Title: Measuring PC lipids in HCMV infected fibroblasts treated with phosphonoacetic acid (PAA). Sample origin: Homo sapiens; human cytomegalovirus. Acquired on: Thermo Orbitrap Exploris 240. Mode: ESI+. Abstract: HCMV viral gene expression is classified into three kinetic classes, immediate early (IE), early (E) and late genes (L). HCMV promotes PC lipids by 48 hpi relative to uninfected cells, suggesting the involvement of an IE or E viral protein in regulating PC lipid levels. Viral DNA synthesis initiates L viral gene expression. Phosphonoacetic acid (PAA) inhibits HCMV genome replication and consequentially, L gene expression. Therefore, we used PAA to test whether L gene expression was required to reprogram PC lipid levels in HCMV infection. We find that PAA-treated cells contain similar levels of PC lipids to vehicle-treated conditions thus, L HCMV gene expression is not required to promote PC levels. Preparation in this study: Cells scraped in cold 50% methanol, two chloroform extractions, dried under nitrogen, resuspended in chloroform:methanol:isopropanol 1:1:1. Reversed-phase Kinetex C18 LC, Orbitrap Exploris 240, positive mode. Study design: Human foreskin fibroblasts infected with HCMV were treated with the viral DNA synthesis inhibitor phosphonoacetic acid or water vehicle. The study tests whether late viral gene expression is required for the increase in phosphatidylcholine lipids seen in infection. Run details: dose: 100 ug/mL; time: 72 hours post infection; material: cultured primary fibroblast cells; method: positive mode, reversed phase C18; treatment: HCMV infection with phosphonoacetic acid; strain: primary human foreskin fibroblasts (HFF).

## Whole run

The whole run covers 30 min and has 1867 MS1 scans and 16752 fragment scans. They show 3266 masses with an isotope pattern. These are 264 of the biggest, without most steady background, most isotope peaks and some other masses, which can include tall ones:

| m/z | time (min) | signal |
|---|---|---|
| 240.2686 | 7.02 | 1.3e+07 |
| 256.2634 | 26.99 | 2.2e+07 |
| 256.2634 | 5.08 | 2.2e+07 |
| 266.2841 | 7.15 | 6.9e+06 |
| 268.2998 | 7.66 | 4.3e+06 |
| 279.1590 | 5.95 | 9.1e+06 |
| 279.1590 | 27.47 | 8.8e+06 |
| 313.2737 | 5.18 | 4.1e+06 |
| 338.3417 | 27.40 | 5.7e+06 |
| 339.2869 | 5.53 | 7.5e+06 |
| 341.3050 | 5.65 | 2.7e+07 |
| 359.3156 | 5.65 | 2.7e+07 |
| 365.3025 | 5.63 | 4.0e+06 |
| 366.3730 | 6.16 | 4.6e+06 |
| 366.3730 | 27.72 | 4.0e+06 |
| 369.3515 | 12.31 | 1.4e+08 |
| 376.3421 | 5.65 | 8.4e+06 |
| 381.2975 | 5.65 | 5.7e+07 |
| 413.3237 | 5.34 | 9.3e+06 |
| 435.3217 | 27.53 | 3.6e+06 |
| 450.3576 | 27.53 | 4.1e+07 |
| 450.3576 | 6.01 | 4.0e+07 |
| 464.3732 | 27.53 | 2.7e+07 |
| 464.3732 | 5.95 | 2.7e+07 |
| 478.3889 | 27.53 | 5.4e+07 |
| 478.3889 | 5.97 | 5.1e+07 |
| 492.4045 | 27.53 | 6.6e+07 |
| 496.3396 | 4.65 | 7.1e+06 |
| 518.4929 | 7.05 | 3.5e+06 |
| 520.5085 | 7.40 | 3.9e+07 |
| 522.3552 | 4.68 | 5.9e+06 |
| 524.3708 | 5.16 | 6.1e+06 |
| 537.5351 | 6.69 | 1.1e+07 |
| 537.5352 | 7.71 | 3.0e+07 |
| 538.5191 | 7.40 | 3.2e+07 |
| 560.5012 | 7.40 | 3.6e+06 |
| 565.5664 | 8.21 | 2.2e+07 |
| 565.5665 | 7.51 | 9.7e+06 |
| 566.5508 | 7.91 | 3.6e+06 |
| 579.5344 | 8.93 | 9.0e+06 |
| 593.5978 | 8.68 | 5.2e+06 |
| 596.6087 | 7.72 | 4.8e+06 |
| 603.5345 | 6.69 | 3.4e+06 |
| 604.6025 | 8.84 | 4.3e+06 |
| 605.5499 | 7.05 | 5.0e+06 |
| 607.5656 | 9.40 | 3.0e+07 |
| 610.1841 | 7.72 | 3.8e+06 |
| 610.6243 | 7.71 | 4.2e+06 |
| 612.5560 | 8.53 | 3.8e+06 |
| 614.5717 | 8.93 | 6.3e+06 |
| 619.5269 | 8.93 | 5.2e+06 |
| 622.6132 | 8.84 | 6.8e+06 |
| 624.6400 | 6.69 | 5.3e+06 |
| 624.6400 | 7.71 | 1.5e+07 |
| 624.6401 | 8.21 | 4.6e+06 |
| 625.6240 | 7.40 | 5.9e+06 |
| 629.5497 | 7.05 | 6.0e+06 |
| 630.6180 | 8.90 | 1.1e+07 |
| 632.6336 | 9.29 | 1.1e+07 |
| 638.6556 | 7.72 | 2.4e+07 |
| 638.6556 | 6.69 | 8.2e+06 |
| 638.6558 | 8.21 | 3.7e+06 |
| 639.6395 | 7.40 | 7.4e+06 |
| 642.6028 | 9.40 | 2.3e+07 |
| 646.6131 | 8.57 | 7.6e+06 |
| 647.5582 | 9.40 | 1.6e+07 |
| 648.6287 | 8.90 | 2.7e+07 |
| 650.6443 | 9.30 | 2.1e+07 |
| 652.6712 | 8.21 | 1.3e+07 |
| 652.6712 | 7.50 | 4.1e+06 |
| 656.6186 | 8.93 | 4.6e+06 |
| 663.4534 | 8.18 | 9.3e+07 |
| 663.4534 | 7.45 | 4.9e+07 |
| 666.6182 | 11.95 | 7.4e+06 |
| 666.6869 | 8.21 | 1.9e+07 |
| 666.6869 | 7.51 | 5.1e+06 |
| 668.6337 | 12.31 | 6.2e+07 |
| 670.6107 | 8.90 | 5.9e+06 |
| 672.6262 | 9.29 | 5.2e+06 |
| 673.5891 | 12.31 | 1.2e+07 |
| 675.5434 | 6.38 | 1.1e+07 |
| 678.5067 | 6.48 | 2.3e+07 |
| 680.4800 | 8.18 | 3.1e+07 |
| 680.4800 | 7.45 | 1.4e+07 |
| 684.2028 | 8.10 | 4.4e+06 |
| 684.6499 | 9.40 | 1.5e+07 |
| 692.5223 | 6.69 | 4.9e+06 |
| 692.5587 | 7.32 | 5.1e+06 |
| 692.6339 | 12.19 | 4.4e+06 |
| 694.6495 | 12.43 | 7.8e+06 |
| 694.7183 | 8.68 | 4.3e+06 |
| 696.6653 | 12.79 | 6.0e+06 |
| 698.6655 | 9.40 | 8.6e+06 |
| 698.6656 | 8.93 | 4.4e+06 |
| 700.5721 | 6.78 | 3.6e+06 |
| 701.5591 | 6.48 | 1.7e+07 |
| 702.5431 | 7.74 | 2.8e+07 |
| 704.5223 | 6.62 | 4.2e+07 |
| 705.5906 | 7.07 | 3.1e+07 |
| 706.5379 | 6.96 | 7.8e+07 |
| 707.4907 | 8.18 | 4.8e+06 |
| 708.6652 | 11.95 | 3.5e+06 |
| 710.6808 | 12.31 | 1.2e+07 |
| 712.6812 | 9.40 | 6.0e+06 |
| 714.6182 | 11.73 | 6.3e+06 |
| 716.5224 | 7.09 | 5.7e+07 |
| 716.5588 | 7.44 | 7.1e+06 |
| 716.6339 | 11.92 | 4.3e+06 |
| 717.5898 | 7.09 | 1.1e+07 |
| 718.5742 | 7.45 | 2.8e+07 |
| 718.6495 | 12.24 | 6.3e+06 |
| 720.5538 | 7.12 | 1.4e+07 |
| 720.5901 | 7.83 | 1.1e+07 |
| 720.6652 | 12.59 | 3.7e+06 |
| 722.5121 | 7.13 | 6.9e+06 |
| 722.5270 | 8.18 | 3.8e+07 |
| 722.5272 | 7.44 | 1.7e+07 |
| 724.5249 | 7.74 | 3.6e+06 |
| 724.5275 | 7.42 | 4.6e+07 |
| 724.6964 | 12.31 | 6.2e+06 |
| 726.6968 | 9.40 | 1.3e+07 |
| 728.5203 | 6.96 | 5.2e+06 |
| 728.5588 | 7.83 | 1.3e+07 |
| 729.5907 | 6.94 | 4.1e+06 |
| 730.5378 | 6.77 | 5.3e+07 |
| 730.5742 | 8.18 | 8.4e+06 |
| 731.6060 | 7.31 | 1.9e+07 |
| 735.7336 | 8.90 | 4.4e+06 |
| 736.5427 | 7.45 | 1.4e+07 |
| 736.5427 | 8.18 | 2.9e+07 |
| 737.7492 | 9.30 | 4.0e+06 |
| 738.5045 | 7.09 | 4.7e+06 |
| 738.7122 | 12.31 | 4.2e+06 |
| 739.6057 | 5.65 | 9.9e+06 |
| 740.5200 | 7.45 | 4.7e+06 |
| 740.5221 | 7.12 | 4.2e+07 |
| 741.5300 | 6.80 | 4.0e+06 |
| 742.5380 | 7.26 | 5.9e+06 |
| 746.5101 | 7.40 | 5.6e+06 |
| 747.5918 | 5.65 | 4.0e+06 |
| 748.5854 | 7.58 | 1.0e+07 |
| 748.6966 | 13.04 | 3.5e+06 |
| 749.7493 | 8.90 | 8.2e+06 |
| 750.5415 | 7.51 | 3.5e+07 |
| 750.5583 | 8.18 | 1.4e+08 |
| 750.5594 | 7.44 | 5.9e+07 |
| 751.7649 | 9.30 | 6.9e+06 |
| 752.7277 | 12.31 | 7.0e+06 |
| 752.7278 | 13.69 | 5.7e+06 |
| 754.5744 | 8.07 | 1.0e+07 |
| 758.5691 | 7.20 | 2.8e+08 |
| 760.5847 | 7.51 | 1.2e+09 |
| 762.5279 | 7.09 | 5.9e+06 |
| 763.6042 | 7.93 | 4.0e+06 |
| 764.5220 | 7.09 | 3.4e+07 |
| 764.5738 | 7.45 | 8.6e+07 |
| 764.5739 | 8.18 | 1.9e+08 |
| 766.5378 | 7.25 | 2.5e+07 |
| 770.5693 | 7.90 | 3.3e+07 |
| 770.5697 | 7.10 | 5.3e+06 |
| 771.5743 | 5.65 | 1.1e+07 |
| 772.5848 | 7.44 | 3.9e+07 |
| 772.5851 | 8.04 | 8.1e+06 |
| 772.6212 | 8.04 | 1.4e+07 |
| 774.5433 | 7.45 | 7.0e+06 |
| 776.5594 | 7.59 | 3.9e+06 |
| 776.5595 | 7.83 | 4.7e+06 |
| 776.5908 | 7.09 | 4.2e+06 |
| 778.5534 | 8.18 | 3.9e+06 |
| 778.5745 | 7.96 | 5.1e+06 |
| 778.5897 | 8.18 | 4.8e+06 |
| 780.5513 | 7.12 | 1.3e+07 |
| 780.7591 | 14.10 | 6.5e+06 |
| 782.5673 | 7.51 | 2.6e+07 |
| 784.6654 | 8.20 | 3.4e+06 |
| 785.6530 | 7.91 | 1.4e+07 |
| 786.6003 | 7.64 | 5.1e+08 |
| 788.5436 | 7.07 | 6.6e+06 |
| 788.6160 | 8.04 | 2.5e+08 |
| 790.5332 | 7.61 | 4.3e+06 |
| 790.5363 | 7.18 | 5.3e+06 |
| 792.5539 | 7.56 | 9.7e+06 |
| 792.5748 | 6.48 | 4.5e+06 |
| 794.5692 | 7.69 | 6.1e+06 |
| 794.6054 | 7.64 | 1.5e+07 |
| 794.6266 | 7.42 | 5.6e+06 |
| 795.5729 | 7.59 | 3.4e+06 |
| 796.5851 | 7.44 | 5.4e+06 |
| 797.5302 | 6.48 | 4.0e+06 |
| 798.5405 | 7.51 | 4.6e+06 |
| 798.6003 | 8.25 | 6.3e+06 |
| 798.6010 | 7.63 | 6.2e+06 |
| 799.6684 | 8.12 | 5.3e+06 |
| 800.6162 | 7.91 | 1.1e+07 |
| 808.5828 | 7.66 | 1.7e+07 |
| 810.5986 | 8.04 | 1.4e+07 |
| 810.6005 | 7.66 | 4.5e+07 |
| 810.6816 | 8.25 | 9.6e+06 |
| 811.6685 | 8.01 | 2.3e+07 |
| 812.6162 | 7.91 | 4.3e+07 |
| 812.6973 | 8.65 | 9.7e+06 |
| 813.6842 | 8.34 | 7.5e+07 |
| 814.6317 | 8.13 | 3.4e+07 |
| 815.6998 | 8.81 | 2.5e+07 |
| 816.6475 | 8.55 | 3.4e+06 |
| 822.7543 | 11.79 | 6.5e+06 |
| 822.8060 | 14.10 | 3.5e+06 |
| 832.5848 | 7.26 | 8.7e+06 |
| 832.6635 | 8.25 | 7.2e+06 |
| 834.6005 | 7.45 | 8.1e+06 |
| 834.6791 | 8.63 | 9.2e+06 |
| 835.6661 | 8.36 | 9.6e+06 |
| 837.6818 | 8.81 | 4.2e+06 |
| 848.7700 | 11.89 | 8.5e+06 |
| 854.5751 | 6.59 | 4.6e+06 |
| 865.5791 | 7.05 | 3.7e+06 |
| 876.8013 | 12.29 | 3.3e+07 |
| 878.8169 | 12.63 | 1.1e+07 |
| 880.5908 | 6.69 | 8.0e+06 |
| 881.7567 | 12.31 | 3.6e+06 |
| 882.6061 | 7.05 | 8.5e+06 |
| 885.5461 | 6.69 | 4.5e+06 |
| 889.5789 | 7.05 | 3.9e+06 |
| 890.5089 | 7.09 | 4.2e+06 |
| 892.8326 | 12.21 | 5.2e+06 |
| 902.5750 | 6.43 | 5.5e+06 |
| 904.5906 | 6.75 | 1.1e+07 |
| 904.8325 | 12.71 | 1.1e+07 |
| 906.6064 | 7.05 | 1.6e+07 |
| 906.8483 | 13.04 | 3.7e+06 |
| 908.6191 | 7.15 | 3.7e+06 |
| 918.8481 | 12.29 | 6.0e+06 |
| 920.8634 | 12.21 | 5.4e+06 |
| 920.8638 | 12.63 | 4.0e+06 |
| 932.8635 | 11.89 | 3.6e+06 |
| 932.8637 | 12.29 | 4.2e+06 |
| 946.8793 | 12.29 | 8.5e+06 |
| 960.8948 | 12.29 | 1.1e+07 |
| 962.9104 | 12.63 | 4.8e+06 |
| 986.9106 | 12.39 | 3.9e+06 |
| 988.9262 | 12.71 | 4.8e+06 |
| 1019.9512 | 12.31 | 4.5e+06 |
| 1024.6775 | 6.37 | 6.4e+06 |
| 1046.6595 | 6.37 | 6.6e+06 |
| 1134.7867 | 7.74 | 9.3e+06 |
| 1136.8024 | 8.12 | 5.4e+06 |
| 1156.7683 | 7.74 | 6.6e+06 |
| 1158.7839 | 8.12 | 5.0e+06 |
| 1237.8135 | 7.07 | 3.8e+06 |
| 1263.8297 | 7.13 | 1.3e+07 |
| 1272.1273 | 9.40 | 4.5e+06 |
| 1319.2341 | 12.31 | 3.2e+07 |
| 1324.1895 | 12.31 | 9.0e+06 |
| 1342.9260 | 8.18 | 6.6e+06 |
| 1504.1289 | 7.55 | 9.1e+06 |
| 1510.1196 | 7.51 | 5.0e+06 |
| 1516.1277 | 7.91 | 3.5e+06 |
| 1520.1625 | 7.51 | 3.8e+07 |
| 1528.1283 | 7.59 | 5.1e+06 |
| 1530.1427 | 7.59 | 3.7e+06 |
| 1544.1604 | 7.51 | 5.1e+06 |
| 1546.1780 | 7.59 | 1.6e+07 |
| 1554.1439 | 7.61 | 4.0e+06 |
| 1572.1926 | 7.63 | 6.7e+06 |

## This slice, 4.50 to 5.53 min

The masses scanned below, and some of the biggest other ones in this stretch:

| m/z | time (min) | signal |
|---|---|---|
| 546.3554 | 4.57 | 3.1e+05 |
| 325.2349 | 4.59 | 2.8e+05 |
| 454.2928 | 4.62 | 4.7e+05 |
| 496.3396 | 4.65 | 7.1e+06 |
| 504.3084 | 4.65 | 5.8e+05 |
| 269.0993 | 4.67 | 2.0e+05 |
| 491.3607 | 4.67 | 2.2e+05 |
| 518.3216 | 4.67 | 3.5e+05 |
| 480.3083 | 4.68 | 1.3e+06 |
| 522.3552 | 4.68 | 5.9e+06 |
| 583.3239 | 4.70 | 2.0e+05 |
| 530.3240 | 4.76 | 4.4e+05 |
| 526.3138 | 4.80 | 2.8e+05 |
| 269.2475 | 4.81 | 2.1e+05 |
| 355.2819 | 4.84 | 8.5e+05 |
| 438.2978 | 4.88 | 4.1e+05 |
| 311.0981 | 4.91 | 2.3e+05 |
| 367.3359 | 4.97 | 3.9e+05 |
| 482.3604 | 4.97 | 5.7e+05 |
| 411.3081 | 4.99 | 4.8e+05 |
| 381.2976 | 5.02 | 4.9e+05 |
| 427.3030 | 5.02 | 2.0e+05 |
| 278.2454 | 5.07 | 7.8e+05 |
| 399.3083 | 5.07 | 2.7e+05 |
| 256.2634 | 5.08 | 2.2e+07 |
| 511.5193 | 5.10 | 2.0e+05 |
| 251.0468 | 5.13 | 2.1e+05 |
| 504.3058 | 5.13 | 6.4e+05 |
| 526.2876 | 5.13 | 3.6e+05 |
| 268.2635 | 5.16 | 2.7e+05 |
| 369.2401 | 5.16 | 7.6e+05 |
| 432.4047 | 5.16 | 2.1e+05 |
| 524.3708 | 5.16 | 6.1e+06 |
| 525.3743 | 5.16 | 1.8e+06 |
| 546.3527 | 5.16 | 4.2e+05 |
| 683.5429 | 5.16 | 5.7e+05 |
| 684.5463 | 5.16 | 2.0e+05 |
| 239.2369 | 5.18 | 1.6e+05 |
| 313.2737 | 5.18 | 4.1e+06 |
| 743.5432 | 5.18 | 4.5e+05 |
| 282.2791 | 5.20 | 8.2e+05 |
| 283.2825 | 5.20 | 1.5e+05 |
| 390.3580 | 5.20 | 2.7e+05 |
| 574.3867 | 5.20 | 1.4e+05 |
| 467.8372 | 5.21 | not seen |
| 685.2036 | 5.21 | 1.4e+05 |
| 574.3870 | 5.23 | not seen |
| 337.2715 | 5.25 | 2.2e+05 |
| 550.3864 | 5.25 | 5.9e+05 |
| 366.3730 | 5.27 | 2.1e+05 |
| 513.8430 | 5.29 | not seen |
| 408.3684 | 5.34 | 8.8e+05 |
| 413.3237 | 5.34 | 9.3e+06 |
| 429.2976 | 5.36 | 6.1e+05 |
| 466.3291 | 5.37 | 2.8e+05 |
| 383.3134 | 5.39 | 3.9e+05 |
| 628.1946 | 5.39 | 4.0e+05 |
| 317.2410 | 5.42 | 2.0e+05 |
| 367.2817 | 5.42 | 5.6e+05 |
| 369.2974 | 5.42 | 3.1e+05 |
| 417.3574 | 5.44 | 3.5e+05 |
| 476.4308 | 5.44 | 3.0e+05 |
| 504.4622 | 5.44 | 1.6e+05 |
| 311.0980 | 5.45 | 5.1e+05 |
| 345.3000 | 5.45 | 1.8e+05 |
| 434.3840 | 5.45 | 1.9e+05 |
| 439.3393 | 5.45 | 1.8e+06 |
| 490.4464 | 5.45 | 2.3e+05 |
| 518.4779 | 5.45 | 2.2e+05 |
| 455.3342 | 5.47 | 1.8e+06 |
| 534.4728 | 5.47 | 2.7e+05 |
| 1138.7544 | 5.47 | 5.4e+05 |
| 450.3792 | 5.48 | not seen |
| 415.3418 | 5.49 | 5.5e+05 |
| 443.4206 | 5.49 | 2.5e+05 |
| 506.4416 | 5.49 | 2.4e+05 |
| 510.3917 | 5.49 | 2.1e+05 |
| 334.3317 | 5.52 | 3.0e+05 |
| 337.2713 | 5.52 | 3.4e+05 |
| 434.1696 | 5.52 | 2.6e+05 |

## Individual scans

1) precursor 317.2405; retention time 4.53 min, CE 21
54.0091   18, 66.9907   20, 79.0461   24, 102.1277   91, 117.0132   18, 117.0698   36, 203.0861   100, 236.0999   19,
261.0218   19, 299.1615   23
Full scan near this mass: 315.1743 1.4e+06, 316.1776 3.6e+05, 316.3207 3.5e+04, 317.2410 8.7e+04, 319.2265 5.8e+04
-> No confident match or formula.

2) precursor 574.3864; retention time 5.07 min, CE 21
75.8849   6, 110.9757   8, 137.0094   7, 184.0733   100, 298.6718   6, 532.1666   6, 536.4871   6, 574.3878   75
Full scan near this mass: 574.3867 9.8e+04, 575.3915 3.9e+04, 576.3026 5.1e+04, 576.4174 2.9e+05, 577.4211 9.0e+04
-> Ion formula probably C30H57NO7P+.
Annotated peaks: 184.0733 C5H15NO4P+ | 574.3878 C30H57NO7P+ (precursor)

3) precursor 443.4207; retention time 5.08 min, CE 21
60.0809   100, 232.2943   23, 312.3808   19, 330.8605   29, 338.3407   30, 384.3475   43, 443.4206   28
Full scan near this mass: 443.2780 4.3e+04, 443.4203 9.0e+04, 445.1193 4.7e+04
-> Ion formula C26H55N2O3+; adduct and structure open.
Annotated peaks: 60.0809 C3H10N+ | 338.3407 C22H44NO+ | 384.3475 C23H46NO3+ | 443.4206 C26H55N2O3+ (precursor)

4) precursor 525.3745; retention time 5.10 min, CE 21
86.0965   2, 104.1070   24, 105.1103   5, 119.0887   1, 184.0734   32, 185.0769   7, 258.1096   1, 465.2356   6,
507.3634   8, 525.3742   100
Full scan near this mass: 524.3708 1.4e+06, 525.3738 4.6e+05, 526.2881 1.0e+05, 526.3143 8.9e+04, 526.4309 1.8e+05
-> Ion formula C26H55NO7P+; adduct and structure open. Likely class: Glycerophospholipids. What was isolated is the M+1 isotope of that ion.

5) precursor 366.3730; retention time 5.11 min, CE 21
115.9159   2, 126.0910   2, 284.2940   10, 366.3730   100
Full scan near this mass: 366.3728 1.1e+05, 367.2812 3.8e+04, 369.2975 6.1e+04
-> Ion formula C24H48NO+; adduct and structure open.
Annotated peaks: 126.0910 C7H12NO+ | 284.2940 C18H38NO+ | 366.3730 C24H48NO+ (precursor)
Chance of each structure for C24H47NO [M+H]+: N-cyclohexyloctadecanamide, CCCCCCCCCCCCCCCCCC(=O)NC1CCCCC1: 8% | N-cyclohexyl-7-ethyl-2-pentylundecanamide, CCCCCC(CCCCC(CC)CCCC)C(=O)NC1CCCCC1: 4% | something else: 88%

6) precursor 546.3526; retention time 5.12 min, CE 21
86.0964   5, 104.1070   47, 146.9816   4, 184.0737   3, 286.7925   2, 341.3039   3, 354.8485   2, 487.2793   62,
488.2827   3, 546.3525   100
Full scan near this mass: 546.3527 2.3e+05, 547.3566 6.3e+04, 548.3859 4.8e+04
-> [M+Na]+ of LPC 18:0, C26H54NO7P; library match, given at the level the spectrum supports. (lysophosphatidylcholine).
Annotated peaks: 86.0964 C5H12N+ | 104.1070 C5H14NO+ | 146.9816 C2H5NaO4P+ | 487.2793 C23H45NaO7P+ | 546.3525 C26H54NNaO7P+ (precursor)

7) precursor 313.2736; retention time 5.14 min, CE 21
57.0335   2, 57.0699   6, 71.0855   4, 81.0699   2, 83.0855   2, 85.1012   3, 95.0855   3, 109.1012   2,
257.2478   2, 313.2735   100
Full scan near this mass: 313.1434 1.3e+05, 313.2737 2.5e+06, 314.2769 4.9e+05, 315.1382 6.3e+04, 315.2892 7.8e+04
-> Ion formula C19H37O3+; adduct and structure open. Likely class: Glycerolipids. Possibly formed in the source.
Annotated peaks: 57.0335 C3H5O+ | 57.0699 C4H9+ | 71.0855 C5H11+ | 81.0699 C6H9+ | 83.0855 C6H11+ | 85.1012 C6H13+ | 95.0855 C7H11+ | 109.1012 C8H13+ | 257.2478 C16H33O2+ | 313.2735 C19H37O3+ (precursor)

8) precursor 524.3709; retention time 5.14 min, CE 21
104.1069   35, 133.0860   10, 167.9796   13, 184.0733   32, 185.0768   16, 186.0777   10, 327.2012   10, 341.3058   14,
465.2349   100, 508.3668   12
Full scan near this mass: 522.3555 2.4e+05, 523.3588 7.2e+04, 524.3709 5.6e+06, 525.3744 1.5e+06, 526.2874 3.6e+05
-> Elutes with scan 6, and together they fit one molecule, C26H54NO7P, as [M+Na]+ there and [M+H]+ here. LPC 18:0, C26H54NO7P, [M+H]+; lysophosphatidylcholine by its class-specific fragments.
Annotated peaks: 104.1069 C5H14NO+ | 184.0733 C5H15NO4P+ | 341.3058 C21H41O3+

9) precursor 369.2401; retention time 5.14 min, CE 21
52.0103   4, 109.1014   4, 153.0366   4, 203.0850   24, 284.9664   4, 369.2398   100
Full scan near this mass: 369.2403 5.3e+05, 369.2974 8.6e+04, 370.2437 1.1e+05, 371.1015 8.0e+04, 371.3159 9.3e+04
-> Ion formula C19H38KO4+; adduct and structure open. Another ion of the same compound would help confirm this.

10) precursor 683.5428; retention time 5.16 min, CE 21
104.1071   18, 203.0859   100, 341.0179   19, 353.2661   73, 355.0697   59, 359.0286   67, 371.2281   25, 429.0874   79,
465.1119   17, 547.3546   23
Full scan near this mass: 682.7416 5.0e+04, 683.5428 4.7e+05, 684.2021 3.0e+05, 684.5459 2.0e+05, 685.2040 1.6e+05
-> Likely siloxane background ion.

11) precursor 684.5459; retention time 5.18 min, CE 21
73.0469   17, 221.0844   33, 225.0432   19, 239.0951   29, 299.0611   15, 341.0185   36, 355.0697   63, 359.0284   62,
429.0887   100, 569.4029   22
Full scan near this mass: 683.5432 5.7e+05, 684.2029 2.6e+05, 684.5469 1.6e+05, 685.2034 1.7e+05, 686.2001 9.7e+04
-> Likely siloxane background ion. The spectrum may be mixed.

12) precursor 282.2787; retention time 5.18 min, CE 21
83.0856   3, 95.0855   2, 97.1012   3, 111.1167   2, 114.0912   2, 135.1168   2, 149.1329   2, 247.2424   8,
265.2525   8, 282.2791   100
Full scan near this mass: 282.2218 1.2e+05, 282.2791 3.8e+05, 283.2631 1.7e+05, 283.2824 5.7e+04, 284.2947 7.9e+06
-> C18H35NO, [M+H]+: FA 18:1 amide or an isomer (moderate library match). Belongs to fatty acid amide.
Annotated peaks: 83.0856 C6H11+ | 95.0855 C7H11+ | 97.1012 C7H13+ | 111.1167 C8H15+ | 114.0912 C6H12NO+ | 135.1168 C10H15+ | 149.1329 C11H17+ | 247.2424 C18H31+ | 265.2525 C18H33O+ | 282.2791 C18H36NO+ (precursor)

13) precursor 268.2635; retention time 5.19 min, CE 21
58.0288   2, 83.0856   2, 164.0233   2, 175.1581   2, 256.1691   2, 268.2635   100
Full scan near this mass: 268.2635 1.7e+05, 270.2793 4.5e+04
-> Ion formula probably C17H34NO+.

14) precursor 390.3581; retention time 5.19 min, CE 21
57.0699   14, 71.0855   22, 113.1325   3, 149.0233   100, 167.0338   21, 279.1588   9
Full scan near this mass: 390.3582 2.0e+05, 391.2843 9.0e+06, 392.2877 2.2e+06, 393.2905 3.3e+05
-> Ion formula C22H48NO4+; adduct and structure open.

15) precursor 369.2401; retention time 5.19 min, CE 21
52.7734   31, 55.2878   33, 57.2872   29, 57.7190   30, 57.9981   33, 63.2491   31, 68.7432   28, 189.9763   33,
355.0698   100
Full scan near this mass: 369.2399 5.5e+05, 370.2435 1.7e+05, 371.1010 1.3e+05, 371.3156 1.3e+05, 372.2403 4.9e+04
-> Ion formula C19H38KO4+; adduct and structure open. Another ion of the same compound would help confirm this. Some main peaks are unassigned, so the spectrum may be mixed.

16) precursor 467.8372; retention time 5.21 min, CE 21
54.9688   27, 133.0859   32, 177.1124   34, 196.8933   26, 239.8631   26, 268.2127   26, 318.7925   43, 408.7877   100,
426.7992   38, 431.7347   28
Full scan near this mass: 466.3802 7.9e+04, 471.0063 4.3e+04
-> Likely inorganic or metal-containing ion. This scan alone may not settle the call.

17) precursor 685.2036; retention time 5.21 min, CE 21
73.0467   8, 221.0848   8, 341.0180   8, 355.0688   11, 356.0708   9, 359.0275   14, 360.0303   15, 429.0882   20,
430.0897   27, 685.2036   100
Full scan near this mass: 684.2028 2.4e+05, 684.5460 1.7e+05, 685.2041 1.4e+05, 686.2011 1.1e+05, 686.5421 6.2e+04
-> Likely siloxane background ion. The spectrum may be mixed.

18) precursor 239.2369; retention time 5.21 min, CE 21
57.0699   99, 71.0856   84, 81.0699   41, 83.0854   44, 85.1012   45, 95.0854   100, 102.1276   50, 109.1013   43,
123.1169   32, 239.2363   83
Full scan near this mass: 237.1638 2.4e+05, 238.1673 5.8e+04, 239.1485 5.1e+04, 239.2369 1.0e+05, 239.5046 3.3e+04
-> Ion formula C16H31O+; adduct and structure open. Likely class: Fatty Acyls.
Annotated peaks: 57.0699 C4H9+ | 71.0856 C5H11+ | 81.0699 C6H9+ | 83.0854 C6H11+ | 85.1012 C6H13+ | 95.0854 C7H11+ | 109.1013 C8H13+ | 123.1169 C9H15+ | 239.2363 C16H31O+ (precursor)

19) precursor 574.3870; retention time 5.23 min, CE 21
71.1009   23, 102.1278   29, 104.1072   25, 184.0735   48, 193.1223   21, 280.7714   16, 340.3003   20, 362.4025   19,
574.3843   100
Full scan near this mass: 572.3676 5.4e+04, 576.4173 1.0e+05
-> [M+H]+ of LPC 22:3, C30H56NO7P (rule-based lipid annotation).
Annotated peaks: 102.1278 C6H16N+ | 104.1072 C5H14NO+ | 184.0735 C5H15NO4P+ | 193.1223 C12H17O2+ | 574.3843 C30H57NO7P+ (precursor)

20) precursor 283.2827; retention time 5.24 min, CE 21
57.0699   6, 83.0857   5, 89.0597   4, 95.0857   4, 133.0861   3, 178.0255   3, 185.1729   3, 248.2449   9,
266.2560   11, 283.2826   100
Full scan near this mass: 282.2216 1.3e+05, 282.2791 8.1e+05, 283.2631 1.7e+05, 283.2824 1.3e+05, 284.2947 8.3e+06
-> Ion formula probably C18H36NO+. What was isolated is the M+1 isotope of that ion. The spectrum may be mixed.

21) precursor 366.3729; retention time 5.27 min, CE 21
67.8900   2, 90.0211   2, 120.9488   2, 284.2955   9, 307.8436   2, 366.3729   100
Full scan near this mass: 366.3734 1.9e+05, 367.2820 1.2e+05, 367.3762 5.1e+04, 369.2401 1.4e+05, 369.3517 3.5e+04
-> Ion formula C24H48NO+; adduct and structure open.
Annotated peaks: 284.2955 C18H38NO+ | 366.3729 C24H48NO+ (precursor)
Chance of each structure for C24H47NO [M+H]+: N-cyclohexyloctadecanamide, CCCCCCCCCCCCCCCCCC(=O)NC1CCCCC1: 14% | something else: 86%

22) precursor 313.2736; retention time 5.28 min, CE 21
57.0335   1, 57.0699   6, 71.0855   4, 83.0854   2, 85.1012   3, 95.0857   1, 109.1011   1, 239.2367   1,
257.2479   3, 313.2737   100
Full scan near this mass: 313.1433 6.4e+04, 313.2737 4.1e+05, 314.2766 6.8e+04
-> Ion formula C19H37O3+; adduct and structure open. Likely class: Glycerolipids.
Annotated peaks: 57.0335 C3H5O+ | 57.0699 C4H9+ | 71.0855 C5H11+ | 83.0854 C6H11+ | 85.1012 C6H13+ | 95.0857 C7H11+ | 109.1011 C8H13+ | 239.2367 C16H31O+ | 257.2479 C16H33O2+ | 313.2737 C19H37O3+ (precursor)

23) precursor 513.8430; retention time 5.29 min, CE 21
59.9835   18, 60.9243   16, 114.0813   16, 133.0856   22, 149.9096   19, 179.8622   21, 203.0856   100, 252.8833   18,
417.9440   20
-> Likely inorganic or metal-containing ion. This scan alone may not settle the call.

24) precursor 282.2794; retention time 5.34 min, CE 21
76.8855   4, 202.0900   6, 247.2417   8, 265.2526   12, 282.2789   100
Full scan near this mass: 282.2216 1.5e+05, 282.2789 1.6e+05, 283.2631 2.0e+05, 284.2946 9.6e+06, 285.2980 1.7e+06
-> Ion formula C18H36NO+; adduct and structure open. Likely class: Fatty Acyls.
Annotated peaks: 247.2417 C18H31+ | 265.2526 C18H33O+ | 282.2789 C18H36NO+ (precursor)

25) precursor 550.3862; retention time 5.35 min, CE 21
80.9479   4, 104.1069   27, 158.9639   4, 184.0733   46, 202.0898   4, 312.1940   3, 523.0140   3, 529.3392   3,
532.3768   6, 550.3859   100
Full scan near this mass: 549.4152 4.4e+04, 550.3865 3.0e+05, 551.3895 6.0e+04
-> Lipid: LPC 20:1 (C28H56NO7P, [M+H]+).
Annotated peaks: 104.1069 C5H14NO+ | 184.0733 C5H15NO4P+ | 312.1940 C13H31NO5P+ | 532.3768 C28H55NO6P+ | 550.3859 C28H57NO7P+ (precursor)

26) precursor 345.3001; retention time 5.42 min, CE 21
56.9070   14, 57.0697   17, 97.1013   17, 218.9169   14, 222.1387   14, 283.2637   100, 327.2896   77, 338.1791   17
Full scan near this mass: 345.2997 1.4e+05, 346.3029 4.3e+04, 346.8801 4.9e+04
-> Ion formula probably C20H41O4+.
Annotated peaks: 57.0697 C4H9+ | 97.1013 C7H13+ | 283.2637 C18H35O2+ | 327.2896 C20H39O3+

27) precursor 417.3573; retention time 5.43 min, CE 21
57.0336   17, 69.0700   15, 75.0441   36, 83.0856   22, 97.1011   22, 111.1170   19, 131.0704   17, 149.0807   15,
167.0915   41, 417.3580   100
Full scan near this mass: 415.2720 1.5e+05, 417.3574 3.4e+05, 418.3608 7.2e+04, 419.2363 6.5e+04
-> Ion formula probably C24H49O5+. Likely class: Glycerolipids.
Annotated peaks: 57.0336 C3H5O+ | 69.0700 C5H9+ | 75.0441 C3H7O2+ | 83.0856 C6H11+ | 97.1011 C7H13+ | 111.1170 C8H15+ | 131.0704 C6H11O3+ | 149.0807 C6H13O4+ | 167.0915 C6H15O5+ | 417.3580 C24H49O5+ (precursor)

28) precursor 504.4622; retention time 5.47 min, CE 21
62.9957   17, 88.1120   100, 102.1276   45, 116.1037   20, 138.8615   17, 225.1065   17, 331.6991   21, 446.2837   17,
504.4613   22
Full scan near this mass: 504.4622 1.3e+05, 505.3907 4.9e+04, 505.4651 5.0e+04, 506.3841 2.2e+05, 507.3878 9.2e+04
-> Candidate ion formulas, none certain: C29H62NO5+, score 0.45.

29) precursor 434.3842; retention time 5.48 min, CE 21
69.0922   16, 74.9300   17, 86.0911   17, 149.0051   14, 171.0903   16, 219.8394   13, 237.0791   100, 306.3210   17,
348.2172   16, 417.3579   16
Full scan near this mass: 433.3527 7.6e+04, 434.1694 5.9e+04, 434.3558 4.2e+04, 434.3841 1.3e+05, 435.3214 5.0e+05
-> Comes out with scan 27, and the two masses fit one molecule, C24H48O5, as [M+H]+ there and [M+NH4]+ here. The ion is then C24H52NO5+.

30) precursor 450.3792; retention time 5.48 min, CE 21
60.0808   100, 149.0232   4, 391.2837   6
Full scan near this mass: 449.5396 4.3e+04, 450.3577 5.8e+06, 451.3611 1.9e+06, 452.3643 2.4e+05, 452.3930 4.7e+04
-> Ion formula probably C24H52NO6+. The call may need more than this one scan.

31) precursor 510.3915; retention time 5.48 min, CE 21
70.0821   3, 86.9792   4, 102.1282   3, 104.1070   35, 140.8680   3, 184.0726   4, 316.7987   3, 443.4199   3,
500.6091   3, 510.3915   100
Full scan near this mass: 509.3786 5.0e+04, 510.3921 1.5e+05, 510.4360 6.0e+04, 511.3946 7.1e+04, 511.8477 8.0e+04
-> Tentatively the lipid LPC O-18:0 (C26H56NO6P, [M+H]+).
Annotated peaks: 102.1282 C6H16N+ | 104.1070 C5H14NO+ | 184.0726 C5H15NO4P+ | 510.3915 C26H57NO6P+ (precursor)

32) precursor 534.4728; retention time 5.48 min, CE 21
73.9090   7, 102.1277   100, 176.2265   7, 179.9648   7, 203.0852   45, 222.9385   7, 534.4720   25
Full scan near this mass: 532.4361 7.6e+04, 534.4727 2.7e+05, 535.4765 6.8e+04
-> Candidate ion formulas, none certain: C30H64NO6+, score 0.51.

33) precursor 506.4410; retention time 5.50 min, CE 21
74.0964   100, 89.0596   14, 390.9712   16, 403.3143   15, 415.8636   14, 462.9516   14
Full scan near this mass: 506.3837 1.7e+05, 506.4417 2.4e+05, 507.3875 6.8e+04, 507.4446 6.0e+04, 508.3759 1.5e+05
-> Candidate ion formulas, none certain: C28H60NO6+, score 0.33.

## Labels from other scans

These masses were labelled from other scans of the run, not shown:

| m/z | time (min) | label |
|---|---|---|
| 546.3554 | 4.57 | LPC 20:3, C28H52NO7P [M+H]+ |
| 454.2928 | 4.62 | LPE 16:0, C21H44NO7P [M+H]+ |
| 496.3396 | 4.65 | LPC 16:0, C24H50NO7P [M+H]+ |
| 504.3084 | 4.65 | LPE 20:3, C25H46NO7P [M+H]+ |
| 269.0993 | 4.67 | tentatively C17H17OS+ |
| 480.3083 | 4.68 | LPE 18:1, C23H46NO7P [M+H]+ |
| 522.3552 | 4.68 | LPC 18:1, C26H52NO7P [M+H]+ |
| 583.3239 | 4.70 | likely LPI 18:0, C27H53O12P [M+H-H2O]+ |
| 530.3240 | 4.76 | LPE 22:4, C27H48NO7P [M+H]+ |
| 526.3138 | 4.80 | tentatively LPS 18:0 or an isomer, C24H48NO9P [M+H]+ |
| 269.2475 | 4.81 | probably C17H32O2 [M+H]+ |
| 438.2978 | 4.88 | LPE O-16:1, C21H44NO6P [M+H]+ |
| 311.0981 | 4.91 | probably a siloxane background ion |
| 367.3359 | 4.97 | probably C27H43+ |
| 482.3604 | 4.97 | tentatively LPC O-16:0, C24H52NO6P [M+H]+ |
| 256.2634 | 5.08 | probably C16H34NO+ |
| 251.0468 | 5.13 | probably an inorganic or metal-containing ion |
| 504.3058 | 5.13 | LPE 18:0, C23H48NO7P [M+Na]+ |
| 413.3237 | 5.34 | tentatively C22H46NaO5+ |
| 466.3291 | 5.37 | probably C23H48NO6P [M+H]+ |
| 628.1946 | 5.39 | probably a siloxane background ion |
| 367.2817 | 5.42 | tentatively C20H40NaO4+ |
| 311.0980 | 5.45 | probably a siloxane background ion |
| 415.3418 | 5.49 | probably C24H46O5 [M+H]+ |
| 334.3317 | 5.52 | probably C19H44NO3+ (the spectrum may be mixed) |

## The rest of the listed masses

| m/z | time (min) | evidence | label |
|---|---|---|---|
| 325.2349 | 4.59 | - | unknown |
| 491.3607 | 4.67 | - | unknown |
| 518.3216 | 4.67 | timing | probably [M+Na]+ of the molecule that gives 496.3396 (LPC 16:0) |
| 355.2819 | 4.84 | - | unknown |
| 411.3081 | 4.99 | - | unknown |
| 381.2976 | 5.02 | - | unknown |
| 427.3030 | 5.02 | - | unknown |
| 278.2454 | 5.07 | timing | probably [M+Na]+ of the molecule that gives 256.2634 (C16H33NO) |
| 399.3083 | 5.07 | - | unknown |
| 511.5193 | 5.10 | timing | probably [2M+H]+ of the molecule that gives 256.2634 (C16H33NO) |
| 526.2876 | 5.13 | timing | probably [M+2Na-H]+ of the molecule that gives 504.3058 (LPE 18:0) |
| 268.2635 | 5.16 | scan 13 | tentatively C17H34NO+ |
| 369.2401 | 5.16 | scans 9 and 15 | probably C19H38KO4+ |
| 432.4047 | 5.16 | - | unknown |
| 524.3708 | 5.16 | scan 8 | LPC 18:0, C26H54NO7P [M+H]+ |
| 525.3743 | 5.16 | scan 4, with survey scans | probably an isotope peak of 524.3708 |
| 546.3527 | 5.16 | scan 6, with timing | probably [M+Na]+ of the molecule that gives 524.3708 (LPC 18:0) |
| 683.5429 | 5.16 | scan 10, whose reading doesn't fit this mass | unknown |
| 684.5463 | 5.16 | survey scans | probably an isotope peak of 683.5429 |
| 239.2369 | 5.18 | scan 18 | C16H31O+ |
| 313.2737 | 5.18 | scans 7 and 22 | C19H37O3+ |
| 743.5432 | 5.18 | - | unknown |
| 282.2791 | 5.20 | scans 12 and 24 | tentatively FA 18:1 amide or an isomer, C18H35NO [M+H]+, usually a lab contaminant |
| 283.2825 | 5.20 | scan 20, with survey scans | probably an isotope peak of 282.2791 |
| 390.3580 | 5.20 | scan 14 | probably C22H48NO4+ |
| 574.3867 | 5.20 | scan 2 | tentatively C30H57NO7P+ |
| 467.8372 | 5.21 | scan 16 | probably an inorganic or metal-containing ion (not in the survey scan, so doubtful) |
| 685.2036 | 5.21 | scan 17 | probably a siloxane background ion |
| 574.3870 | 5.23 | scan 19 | LPC 22:3, C30H56NO7P [M+H]+ (not in the survey scan, so doubtful) |
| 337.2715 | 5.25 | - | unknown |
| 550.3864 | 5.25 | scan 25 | LPC 20:1, C28H56NO7P [M+H]+ |
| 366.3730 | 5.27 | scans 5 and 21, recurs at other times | C24H48NO+ (perhaps background, or a peak's tail) |
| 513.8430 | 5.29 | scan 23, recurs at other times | probably an inorganic or metal-containing ion (not in the survey scan, so doubtful) (perhaps background, or a peak's tail) |
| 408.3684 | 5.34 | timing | probably [M+NH4]+ of the molecule that gives 413.3237 (tentatively C22H46O5) |
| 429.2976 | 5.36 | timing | probably [M+K]+ of the molecule that gives 413.3237 (tentatively C22H46O5) |
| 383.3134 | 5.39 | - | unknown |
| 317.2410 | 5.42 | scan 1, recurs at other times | unknown (perhaps background, or a peak's tail) |
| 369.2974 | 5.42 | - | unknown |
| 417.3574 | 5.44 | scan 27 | tentatively C24H49O5+, which with 439.3393 and 434.3840 fits [M+H]+ of C24H48O5 |
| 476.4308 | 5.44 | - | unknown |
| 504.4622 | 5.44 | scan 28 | unknown |
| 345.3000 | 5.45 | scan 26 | tentatively C20H41O4+ |
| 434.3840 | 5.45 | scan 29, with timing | probably [M+NH4]+ of the molecule that gives 417.3574 (tentatively C24H48O5) |
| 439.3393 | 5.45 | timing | probably [M+Na]+ of the molecule that gives 417.3574 (tentatively C24H48O5) |
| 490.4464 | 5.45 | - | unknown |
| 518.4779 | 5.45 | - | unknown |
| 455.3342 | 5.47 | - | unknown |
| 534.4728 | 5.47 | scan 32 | unknown |
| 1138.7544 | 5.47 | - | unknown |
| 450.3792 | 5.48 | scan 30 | tentatively C24H52NO6+ (not in the survey scan, so doubtful) |
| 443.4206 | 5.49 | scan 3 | C26H55N2O3+ |
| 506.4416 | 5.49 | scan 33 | unknown |
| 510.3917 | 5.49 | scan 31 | tentatively LPC O-18:0, C26H56NO6P [M+H]+ |
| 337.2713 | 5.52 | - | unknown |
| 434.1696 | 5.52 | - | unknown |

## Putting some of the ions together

- At 4.65 min, 2 masses probably come from one molecule, LPC 16:0 (C24H50NO7P): 496.3396 [M+H]+ and 518.3216 [M+Na]+.
- At 5.08 min, 3 masses probably come from one molecule, C16H33NO: 256.2634 [M+H]+, 278.2454 [M+Na]+ and 511.5193 [2M+H]+.
- At 5.13 min, 2 masses probably come from one molecule, LPE 18:0 (C23H48NO7P): 504.3058 [M+Na]+ and 526.2876 [M+2Na-H]+.
- At 5.16 min, 2 masses probably come from one molecule, LPC 18:0 (C26H54NO7P): 524.3708 [M+H]+ and 546.3527 [M+Na]+.
- At 5.34 min, 3 masses probably come from one molecule, C22H46O5: 413.3237 [M+Na]+, 408.3684 [M+NH4]+ and 429.2976 [M+K]+.
- At 5.44 min, 3 masses probably come from one molecule, C24H48O5: 417.3574 [M+H]+, 439.3393 [M+Na]+ and 434.3840 [M+NH4]+.